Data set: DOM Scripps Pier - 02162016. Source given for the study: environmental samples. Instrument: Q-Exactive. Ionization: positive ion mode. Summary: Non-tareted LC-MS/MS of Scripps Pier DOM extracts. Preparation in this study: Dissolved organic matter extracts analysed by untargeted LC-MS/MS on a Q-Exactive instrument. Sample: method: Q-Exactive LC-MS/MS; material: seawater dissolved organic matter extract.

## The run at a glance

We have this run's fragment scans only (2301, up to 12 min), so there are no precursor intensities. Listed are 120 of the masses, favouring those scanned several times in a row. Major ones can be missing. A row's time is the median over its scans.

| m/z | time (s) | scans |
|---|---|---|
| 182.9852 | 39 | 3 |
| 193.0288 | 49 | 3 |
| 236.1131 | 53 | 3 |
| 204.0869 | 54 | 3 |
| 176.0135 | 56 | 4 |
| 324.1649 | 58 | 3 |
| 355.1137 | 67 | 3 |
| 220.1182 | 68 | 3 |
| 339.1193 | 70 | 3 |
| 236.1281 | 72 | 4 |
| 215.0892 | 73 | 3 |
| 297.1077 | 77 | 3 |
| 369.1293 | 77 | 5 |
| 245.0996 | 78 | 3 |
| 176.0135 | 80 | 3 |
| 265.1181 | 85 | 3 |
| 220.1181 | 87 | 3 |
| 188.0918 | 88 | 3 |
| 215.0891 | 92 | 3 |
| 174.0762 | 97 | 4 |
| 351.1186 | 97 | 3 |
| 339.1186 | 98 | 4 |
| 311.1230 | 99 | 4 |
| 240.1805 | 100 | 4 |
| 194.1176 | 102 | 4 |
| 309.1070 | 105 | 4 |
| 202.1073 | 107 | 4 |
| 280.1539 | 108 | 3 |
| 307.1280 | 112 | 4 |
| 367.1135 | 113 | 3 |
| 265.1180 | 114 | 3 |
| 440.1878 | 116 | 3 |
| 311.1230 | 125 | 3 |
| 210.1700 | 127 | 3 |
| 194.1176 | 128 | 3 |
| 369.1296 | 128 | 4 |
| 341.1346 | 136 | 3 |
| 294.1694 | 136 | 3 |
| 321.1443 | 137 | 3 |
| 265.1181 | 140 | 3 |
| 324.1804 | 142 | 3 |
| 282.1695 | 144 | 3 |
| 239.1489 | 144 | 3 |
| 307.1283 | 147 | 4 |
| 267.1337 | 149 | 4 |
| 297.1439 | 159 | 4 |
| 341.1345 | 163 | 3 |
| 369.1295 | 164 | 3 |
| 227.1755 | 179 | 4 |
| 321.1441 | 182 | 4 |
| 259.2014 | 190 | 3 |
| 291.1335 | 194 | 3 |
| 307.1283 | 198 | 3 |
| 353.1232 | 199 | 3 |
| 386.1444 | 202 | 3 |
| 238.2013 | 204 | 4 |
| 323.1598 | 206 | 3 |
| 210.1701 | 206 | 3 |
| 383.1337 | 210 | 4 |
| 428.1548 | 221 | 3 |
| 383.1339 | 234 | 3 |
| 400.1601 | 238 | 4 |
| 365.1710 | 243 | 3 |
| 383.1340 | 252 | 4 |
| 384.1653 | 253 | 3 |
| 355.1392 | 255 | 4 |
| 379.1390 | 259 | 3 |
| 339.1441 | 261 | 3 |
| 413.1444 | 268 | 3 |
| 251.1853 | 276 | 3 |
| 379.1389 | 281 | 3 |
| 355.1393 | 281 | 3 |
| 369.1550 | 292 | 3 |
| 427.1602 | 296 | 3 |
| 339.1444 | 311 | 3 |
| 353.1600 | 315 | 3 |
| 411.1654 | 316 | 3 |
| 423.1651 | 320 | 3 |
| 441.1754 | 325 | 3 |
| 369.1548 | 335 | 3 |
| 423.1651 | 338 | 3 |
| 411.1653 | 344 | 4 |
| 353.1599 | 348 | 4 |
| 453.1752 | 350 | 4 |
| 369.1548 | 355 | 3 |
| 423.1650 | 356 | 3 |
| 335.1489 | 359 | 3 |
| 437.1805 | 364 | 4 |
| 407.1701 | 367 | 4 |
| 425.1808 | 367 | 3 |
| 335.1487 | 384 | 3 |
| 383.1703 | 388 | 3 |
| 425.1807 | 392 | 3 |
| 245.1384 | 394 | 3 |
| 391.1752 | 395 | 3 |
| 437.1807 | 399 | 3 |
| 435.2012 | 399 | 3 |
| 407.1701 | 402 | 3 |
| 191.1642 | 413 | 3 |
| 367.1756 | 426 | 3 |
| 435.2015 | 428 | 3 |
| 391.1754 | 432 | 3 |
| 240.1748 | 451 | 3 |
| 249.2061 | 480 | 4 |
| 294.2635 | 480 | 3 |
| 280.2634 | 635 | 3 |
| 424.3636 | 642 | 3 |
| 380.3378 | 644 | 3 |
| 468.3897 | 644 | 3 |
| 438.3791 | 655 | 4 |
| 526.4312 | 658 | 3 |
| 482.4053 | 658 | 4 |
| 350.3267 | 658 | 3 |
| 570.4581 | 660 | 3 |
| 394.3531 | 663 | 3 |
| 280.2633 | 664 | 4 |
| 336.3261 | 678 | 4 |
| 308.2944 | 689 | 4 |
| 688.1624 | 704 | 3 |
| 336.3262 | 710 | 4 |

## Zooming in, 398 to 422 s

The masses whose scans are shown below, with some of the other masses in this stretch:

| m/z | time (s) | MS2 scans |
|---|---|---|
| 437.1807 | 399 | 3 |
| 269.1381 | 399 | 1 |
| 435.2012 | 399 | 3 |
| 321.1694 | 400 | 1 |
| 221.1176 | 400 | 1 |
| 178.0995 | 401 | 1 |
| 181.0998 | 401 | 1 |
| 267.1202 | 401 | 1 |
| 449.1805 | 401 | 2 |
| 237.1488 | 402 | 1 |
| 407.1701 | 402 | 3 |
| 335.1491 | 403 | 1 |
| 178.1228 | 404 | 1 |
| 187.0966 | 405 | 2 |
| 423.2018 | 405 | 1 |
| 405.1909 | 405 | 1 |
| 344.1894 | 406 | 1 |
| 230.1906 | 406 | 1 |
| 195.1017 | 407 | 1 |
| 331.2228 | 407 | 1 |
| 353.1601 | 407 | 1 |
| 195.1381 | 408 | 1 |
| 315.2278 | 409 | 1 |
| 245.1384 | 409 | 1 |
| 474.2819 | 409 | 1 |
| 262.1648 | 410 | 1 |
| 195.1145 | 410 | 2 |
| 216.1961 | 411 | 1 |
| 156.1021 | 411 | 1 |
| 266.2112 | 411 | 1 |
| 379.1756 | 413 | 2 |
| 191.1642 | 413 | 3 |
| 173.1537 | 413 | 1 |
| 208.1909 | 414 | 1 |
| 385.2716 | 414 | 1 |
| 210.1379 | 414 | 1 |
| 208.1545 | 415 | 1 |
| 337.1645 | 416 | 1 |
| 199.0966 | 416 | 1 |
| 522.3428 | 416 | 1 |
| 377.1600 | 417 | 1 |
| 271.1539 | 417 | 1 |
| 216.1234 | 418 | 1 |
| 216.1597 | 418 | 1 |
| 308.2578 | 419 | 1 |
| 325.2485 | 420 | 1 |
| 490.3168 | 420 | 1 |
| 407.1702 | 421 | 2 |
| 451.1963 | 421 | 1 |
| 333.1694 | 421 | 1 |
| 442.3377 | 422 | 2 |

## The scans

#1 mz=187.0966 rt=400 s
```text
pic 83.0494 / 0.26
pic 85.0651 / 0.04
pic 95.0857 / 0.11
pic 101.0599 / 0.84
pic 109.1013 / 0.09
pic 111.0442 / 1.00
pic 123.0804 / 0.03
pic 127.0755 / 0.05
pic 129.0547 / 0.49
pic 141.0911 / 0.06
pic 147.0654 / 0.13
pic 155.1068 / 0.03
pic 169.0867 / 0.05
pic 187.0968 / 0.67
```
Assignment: Fragments: 147.0654 C6H11O4+, 129.0547 C6H9O3+, 111.0442 C6H7O2+, 101.0599 C5H9O2+, 95.0857 C7H11+, 83.0494 C5H7O+. The ion is C9H15O4+.

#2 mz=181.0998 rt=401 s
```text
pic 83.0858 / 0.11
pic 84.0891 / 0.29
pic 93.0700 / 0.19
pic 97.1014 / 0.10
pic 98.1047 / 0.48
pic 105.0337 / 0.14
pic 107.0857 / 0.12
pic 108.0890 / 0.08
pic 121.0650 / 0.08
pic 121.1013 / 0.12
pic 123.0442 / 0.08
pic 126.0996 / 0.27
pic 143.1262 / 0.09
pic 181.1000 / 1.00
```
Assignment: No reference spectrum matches. No formula scored well. Low-mass fragments fit 107.0857 C8H11+, 93.0700 C7H9+.

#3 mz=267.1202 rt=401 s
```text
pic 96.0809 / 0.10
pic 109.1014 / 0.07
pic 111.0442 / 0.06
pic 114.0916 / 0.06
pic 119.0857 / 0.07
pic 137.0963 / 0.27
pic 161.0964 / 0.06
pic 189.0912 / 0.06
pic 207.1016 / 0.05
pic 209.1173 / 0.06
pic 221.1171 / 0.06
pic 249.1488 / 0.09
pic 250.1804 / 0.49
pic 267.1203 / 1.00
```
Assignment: Peaks explained: 209.1173 C12H17O3+, 189.0912 C12H13O2+, 137.0963 C9H13O+, 119.0857 C9H11+, 111.0442 C6H7O2+, 109.1014 C8H13+. C12H20NaO5+; most likely C12H20O5 as [M+Na]+. No structure assigned.

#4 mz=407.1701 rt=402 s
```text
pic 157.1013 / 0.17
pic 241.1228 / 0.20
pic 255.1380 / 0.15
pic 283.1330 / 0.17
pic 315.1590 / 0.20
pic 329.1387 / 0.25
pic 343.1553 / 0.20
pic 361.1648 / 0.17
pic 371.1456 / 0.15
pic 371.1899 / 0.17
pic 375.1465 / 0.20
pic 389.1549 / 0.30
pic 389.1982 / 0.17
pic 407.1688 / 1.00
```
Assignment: Peaks explained: 343.1553 C20H23O5+, 329.1387 C19H21O5+. C21H27O8+; most likely C21H26O8 as [M+H]+. No structure assigned.

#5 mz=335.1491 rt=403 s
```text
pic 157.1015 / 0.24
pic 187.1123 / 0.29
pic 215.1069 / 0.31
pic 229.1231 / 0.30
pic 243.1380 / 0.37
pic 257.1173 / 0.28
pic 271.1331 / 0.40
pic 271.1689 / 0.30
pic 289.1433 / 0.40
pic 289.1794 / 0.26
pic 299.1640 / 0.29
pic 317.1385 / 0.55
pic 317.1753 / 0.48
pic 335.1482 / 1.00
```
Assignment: Fragments: 317.1385 C18H21O5+, 289.1433 C17H21O4+, 271.1331 C17H19O3+, 243.1380 C16H19O2+. C18H23O6+; most likely C18H22O6 as [M+H]+. No structure assigned.

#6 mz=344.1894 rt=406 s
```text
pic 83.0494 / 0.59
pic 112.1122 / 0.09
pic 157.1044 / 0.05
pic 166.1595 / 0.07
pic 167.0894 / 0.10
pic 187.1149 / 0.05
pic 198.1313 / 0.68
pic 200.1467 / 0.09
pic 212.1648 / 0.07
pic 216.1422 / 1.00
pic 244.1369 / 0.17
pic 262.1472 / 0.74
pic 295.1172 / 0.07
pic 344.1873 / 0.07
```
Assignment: Fragment formulas: 262.1472 C12H24NO3S+, 216.1422 C11H22NOS+, 198.1313 C11H20NS+. C17H30NO4S+; most likely C17H29NO4S as [M+H]+. No structure assigned.

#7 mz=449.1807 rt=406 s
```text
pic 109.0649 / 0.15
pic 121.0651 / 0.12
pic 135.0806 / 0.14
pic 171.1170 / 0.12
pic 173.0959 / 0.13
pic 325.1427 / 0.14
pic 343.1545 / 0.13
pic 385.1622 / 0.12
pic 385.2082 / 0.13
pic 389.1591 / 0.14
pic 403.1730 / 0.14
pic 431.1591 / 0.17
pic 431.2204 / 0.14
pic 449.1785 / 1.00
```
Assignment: Fragments: 389.1591 C21H25O7+, 325.1427 C20H21O4+, 135.0806 C9H11O+, 109.0649 C7H9O+. Best ion formula, uncertain: C23H29O9+.

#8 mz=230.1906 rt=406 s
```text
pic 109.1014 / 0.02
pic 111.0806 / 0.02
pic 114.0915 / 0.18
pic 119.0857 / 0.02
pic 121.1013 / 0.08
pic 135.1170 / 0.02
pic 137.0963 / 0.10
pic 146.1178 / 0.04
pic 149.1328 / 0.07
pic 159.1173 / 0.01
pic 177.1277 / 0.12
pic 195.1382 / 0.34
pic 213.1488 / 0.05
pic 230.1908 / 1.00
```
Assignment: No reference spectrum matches. No formula scored well. Low-mass fragments fit 149.1328 C11H17+, 135.1170 C10H15+, 121.1013 C9H13+, 119.0857 C9H11+, 109.1014 C8H13+.

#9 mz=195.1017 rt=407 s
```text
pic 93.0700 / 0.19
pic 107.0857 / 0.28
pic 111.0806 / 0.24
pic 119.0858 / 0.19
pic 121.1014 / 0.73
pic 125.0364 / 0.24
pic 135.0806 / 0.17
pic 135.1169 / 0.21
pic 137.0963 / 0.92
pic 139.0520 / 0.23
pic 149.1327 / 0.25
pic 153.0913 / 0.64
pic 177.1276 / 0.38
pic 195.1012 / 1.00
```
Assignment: The ion is C11H15O3+.

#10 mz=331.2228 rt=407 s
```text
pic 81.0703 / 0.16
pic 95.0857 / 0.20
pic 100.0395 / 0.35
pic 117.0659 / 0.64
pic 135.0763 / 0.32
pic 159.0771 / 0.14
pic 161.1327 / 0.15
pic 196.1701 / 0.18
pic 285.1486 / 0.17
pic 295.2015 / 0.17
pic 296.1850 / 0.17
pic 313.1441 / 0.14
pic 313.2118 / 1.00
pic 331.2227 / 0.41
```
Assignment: Peaks explained: 313.2118 C16H29N2O4+, 117.0659 C4H9N2O2+, 100.0395 C4H6NO2+. C16H31N2O5+; most likely C16H30N2O5 as [M+H]+. No structure assigned. Class: Carboxylic acids and derivatives.

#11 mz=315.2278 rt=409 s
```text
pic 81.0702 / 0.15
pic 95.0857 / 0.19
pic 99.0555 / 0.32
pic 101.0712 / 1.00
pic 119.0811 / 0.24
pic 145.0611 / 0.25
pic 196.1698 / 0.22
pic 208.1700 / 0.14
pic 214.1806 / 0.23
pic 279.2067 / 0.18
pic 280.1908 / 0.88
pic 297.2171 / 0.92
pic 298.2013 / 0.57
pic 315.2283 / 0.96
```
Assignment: Assigned ions: 298.2013 C16H28NO4+, 297.2171 C16H29N2O3+, 280.1908 C16H26NO3+, 145.0611 C5H9N2O3+, 101.0712 C4H9N2O+, 99.0555 C4H7N2O+. C16H31N2O4+; most likely C16H30N2O4 as [M+H]+. No structure assigned.
Chance of each structure for C16H30N2O4 [M+H]+: CCCCCCC=CCC(O)CC(=O)NC(CCN)C(=O)O (in silico) 17%; other 83%

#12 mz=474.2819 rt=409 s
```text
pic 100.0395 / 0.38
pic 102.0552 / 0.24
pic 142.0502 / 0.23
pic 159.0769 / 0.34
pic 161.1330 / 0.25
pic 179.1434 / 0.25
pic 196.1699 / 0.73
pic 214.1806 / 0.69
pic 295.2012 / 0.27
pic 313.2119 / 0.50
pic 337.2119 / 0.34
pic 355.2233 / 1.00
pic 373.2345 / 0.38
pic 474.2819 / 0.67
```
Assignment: Peaks explained: 373.2345 C18H33N2O6+, 355.2233 C18H31N2O5+, 313.2119 C16H29N2O4+, 214.1806 C12H24NO2+, 196.1699 C12H22NO+, 100.0395 C4H6NO2+. Best ion formula, uncertain: C22H40N3O8+.

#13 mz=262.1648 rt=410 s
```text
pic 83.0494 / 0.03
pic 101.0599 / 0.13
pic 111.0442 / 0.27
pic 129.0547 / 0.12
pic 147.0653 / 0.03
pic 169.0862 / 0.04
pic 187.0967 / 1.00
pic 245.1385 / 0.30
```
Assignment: Fragment formulas: 245.1385 C12H21O5+, 187.0967 C9H15O4+, 111.0442 C6H7O2+. C12H24NO5+; most likely C12H20O5 as [M+NH4]+. No structure assigned.

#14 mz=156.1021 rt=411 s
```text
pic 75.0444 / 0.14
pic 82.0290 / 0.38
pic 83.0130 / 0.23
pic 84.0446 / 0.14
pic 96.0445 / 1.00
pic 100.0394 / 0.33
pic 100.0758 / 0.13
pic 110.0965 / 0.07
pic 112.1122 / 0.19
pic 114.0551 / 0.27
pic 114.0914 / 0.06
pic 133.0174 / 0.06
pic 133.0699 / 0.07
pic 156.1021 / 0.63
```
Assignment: Assigned product ions: 114.0551 C5H8NO2+, 100.0394 C4H6NO2+, 96.0445 C5H6NO+, 82.0290 C4H4NO+. The ion is C8H14NO2+. May be an in-source fragment.

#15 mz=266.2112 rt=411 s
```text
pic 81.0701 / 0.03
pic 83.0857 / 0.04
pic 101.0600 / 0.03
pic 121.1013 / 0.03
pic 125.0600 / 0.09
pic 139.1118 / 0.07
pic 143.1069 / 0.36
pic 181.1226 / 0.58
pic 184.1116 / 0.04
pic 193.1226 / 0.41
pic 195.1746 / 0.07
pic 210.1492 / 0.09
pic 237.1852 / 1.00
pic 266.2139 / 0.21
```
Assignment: Fragments: 237.1852 C15H25O2+, 210.1492 C12H20NO2+, 193.1226 C12H17O2+, 181.1226 C11H17O2+, 143.1069 C8H15O2+, 125.0600 C7H9O2+. Best ion formula, uncertain: C16H28NO2+.

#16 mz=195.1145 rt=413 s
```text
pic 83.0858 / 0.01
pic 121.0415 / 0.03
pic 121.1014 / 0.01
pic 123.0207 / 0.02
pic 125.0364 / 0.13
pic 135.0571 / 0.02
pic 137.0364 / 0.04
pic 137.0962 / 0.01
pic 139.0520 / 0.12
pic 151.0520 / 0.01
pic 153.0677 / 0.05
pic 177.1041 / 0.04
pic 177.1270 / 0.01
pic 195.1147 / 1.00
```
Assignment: Peaks explained: 153.0677 C5H14O3P+, 139.0520 C4H12O3P+, 125.0364 C3H10O3P+. [M+H]+ of C8H19O3P; a weak lead is Octylphosphonic acid, CCCCCCCCP(=O)(O)O or something close to it. Class: Organic phosphonic acids and derivatives.
Chance of each structure for C8H19O3P [M+H]+: Octylphosphonic acid, CCCCCCCCP(=O)(O)O 43%; other 57%

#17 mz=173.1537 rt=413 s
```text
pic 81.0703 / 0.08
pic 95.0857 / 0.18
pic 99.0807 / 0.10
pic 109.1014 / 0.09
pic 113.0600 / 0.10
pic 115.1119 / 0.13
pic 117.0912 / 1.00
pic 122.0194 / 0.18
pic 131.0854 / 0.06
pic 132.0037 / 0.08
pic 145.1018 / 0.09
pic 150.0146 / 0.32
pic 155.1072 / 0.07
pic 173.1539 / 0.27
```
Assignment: Fragment formulas: 117.0912 C6H13O2+, 115.1119 C7H15O+, 99.0807 C6H11O+, 95.0857 C7H11+. C10H21O2+; most likely C10H20O2 as [M+H]+. No structure assigned.

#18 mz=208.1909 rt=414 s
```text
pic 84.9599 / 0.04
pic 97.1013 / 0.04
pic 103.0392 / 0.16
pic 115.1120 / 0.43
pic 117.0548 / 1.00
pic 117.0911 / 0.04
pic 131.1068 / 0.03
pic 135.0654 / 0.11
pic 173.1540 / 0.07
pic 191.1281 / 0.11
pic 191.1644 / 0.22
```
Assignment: C10H26NO3+; most likely C10H22O3 as [M+NH4]+. No structure assigned. Some main peaks are unassigned, so the spectrum may be mixed.

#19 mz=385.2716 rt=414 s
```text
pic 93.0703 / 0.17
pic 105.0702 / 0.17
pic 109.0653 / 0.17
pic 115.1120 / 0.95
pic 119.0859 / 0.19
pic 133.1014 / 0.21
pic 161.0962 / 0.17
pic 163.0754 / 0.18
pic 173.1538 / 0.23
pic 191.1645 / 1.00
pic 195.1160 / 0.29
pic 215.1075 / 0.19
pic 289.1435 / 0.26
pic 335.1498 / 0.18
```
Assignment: Assigned product ions: 191.1645 C10H23O3+, 115.1120 C7H15O+. Best ion formula, uncertain: C23H38NaO3+.

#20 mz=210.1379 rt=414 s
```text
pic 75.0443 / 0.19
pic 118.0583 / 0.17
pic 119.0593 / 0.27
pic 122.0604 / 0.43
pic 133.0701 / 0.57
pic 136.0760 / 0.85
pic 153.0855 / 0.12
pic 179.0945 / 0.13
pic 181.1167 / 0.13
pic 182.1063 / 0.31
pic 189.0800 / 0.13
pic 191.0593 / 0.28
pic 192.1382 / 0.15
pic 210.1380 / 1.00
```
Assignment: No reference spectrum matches. No formula scored well. Mass differences fit C2H4 to 182.1063. Low-mass fragments fit 136.0760 C8H10NO+. Possible markers: 136.0760 (tyrosine immonium).

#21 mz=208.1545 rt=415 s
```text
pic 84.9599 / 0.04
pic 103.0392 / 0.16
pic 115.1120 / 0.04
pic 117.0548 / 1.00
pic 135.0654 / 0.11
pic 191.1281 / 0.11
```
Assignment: C9H22NO4+; most likely C9H18O4 as [M+NH4]+. No structure assigned. Some main peaks are unassigned, so the spectrum may be mixed.

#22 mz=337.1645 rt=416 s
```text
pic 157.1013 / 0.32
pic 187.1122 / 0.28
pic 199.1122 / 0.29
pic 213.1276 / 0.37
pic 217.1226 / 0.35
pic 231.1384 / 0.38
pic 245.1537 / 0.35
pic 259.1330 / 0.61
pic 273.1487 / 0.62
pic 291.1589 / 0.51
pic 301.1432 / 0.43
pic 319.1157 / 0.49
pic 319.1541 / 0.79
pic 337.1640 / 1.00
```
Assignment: Assigned product ions: 319.1541 C18H23O5+, 301.1432 C18H21O4+, 291.1589 C17H23O4+, 273.1487 C17H21O3+, 259.1330 C16H19O3+, 231.1384 C15H19O2+. C18H25O6+; most likely C18H24O6 as [M+H]+. No structure assigned.

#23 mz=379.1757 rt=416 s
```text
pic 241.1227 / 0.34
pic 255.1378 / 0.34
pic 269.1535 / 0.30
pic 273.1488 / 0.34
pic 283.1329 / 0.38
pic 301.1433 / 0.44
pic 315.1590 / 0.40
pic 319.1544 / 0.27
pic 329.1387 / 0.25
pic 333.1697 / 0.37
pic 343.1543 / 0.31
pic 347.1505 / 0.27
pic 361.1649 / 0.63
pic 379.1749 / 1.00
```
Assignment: Fragments: 361.1649 C20H25O6+, 315.1590 C19H23O4+, 301.1433 C18H21O4+, 283.1329 C18H19O3+. C20H27O7+; most likely C20H26O7 as [M+H]+. No structure assigned.

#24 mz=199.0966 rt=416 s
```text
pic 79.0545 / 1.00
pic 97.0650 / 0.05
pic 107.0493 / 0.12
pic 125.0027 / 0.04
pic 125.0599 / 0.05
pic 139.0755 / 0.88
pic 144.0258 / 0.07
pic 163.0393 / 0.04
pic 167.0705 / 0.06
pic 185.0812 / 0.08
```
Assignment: C10H15O4+; most likely C10H14O4 as [M+H]+. No structure assigned.
Chance of each structure for C10H14O4 [M+H]+: dimethyl (1S,2R)-cyclohex-4-ene-1,2-dicarboxylate, COC(=O)C1CC=CCC1C(=O)OC 21%; methyl 2-acetyloxycyclohex-3-ene-1-carboxylate, COC(=O)C1CCC=CC1OC(C)=O 10%; dimethyl cyclohex-3-ene-1,1-dicarboxylate, COC(=O)C1(C(=O)OC)CC=CCC1 3%; other 66%

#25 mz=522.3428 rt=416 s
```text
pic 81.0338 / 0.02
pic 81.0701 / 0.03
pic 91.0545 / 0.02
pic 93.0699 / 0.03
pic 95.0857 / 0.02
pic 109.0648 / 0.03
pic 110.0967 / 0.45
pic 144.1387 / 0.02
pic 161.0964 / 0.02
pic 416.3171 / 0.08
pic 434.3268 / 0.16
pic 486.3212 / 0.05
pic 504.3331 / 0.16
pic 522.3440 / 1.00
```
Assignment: Assigned product ions: 504.3331 C29H46NO6+, 486.3212 C29H44NO5+, 434.3268 C26H44NO4+, 416.3171 C26H42NO3+, 110.0967 C7H12N+, 109.0648 C7H9O+. The ion is C29H48NO7+.

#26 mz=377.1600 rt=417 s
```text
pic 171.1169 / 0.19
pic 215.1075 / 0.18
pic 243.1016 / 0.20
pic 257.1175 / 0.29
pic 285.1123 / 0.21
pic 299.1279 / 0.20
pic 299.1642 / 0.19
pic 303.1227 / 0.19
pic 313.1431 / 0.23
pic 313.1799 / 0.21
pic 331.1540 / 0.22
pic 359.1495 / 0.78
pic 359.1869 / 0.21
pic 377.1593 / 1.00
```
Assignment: Assigned ions: 359.1495 C20H23O6+, 331.1540 C19H23O5+, 313.1431 C19H21O4+, 285.1123 C17H17O4+, 257.1175 C16H17O3+, 243.1016 C15H15O3+. The ion is C20H25O7+.

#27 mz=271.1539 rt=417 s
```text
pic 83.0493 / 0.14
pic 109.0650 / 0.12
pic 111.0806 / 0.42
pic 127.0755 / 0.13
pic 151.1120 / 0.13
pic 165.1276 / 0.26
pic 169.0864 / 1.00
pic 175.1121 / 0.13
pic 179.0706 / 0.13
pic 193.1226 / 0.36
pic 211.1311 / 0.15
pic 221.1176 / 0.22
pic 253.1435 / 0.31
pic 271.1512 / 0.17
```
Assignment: Fragments: 253.1435 C14H21O4+, 193.1226 C12H17O2+, 169.0864 C9H13O3+, 111.0806 C7H11O+. The ion is C14H23O5+.

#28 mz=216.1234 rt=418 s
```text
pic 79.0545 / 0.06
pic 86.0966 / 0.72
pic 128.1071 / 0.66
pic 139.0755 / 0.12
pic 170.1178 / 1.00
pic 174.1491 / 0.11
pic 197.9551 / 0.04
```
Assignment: Elutes with scan 24, and the two masses fit one molecule, C10H14O4, as [M+H]+ there and [M+NH4]+ here. That would make the ion C10H18NO4+.
Chance of each structure for C10H17NO4 [M+H]+: CCC(C)C(C(=O)O)N(C(C)=O)C(C)=O (in silico) 8%; 2-(diacetylamino)-4-methylpentanoic acid, CC(=O)N(C(C)=O)C(CC(C)C)C(=O)O 5%; other 87%

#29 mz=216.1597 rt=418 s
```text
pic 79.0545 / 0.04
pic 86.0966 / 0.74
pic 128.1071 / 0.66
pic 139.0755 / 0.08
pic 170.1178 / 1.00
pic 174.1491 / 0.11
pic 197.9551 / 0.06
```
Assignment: Assigned ions: 174.1491 C9H20NO2+, 170.1178 C9H16NO2+, 139.0755 C8H11O2+, 128.1071 C7H14NO+, 86.0966 C5H12N+, 79.0545 C6H7+. Ethyl 3-(N-butylacetamido)propionate, CCCCN(CCC(=O)OCC)C(C)=O; C11H21NO3, [M+H]+. No standard was run. Class: Carboxylic acids and derivatives.
Chance of each structure for C11H21NO3 [M+H]+: Ethyl 3-(N-butylacetamido)propionate, CCCCN(CCC(=O)OCC)C(C)=O 96%; other 4%

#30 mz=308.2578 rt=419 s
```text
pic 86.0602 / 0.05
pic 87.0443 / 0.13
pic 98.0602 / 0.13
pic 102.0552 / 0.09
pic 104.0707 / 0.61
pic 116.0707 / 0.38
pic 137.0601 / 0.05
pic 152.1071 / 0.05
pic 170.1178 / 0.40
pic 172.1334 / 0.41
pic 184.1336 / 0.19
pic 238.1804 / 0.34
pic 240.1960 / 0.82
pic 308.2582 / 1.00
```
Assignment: Peaks explained: 240.1960 C14H26NO2+, 238.1804 C14H24NO2+, 172.1334 C9H18NO2+, 170.1178 C9H16NO2+, 116.0707 C5H10NO2+, 104.0707 C4H10NO2+. The ion is C19H34NO2+.

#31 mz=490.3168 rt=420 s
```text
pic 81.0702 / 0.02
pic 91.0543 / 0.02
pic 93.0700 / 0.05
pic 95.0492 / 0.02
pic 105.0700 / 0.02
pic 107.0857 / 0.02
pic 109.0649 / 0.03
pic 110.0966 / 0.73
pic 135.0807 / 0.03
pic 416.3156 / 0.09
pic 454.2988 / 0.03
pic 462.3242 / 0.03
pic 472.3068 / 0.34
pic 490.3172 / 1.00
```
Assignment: Assigned product ions: 472.3068 C28H42NO5+, 416.3156 C26H42NO3+, 110.0966 C7H12N+, 109.0649 C7H9O+, 93.0700 C7H9+. The ion is C28H44NO6+.

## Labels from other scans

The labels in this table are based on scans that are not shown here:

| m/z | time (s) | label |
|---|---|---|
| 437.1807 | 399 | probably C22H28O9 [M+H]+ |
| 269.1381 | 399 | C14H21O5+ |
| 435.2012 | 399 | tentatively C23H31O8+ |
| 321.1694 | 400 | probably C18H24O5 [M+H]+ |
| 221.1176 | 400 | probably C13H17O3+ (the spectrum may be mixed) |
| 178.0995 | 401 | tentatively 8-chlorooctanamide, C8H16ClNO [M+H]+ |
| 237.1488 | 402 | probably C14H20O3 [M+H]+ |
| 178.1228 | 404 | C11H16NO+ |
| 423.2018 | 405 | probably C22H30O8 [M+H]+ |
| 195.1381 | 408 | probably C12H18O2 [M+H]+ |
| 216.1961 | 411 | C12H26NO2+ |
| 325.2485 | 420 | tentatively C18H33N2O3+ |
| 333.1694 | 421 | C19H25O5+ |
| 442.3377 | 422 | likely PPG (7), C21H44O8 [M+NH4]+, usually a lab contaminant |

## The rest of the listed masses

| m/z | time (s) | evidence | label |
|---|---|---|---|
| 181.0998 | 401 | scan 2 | not assigned |
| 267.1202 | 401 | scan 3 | probably C12H20O5 [M+Na]+ |
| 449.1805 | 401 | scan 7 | tentatively C23H29O9+ |
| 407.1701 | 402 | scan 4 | probably C21H26O8 [M+H]+ |
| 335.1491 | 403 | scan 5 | probably C18H22O6 [M+H]+ |
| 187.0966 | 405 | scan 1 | C9H15O4+ |
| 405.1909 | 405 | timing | probably [M+H-H2O]+ of the molecule that gives 423.2018 (C22H30O8) |
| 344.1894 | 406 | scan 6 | probably C17H29NO4S [M+H]+ |
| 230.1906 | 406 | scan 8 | not assigned |
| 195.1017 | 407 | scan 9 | C11H15O3+ |
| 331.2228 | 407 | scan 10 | probably C16H30N2O5 [M+H]+ |
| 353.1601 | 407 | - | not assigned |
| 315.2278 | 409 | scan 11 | probably C16H30N2O4 [M+H]+ |
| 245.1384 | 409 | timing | probably [M+H]+ of the molecule that gives 262.1648 (C12H20O5) |
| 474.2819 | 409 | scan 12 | tentatively C22H40N3O8+ |
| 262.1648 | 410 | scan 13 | probably C12H20O5 [M+NH4]+ |
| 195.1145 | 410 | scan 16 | tentatively Octylphosphonic acid or an isomer, C8H19O3P [M+H]+, usually a lab contaminant |
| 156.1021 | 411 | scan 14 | C8H14NO2+ |
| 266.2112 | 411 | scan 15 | tentatively C16H28NO2+ |
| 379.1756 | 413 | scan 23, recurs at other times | probably C20H26O7 [M+H]+ (perhaps background, or a peak's tail) |
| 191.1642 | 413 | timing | probably [M+H]+ of the molecule that gives 208.1909 (C10H22O3) |
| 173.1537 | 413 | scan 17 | probably C10H20O2 [M+H]+ |
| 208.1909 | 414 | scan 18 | probably C10H22O3 [M+NH4]+ (the spectrum may be mixed) |
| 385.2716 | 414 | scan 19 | tentatively C23H38NaO3+ |
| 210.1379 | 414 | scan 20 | not assigned |
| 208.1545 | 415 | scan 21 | probably C9H18O4 [M+NH4]+ (the spectrum may be mixed) |
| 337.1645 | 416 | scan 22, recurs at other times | probably C18H24O6 [M+H]+ (perhaps background, or a peak's tail) |
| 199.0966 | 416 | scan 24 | probably C10H14O4 [M+H]+ |
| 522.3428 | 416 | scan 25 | C29H48NO7+ |
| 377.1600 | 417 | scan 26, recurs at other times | C20H25O7+ (perhaps background, or a peak's tail) |
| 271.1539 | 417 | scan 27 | C14H23O5+ |
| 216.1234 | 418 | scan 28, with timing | probably [M+NH4]+ of the molecule that gives 199.0966 (C10H14O4) |
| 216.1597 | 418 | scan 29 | Ethyl 3-(N-butylacetamido)propionate, C11H21NO3 [M+H]+ |
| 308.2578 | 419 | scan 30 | C19H34NO2+ |
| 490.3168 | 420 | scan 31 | C28H44NO6+ |
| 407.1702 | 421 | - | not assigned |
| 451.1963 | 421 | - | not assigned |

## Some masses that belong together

- At 405 s, 2 masses probably come from one molecule, C22H30O8: 423.2018 [M+H]+ and 405.1909 [M+H-H2O]+.
- At 410 s, 2 masses probably come from one molecule, C12H20O5: 262.1648 [M+NH4]+ and 245.1384 [M+H]+.
- At 414 s, 2 masses probably come from one molecule, C10H22O3: 208.1909 [M+NH4]+ and 191.1642 [M+H]+.
- At 416 s, 2 masses probably come from one molecule, C10H14O4: 199.0966 [M+H]+ and 216.1234 [M+NH4]+.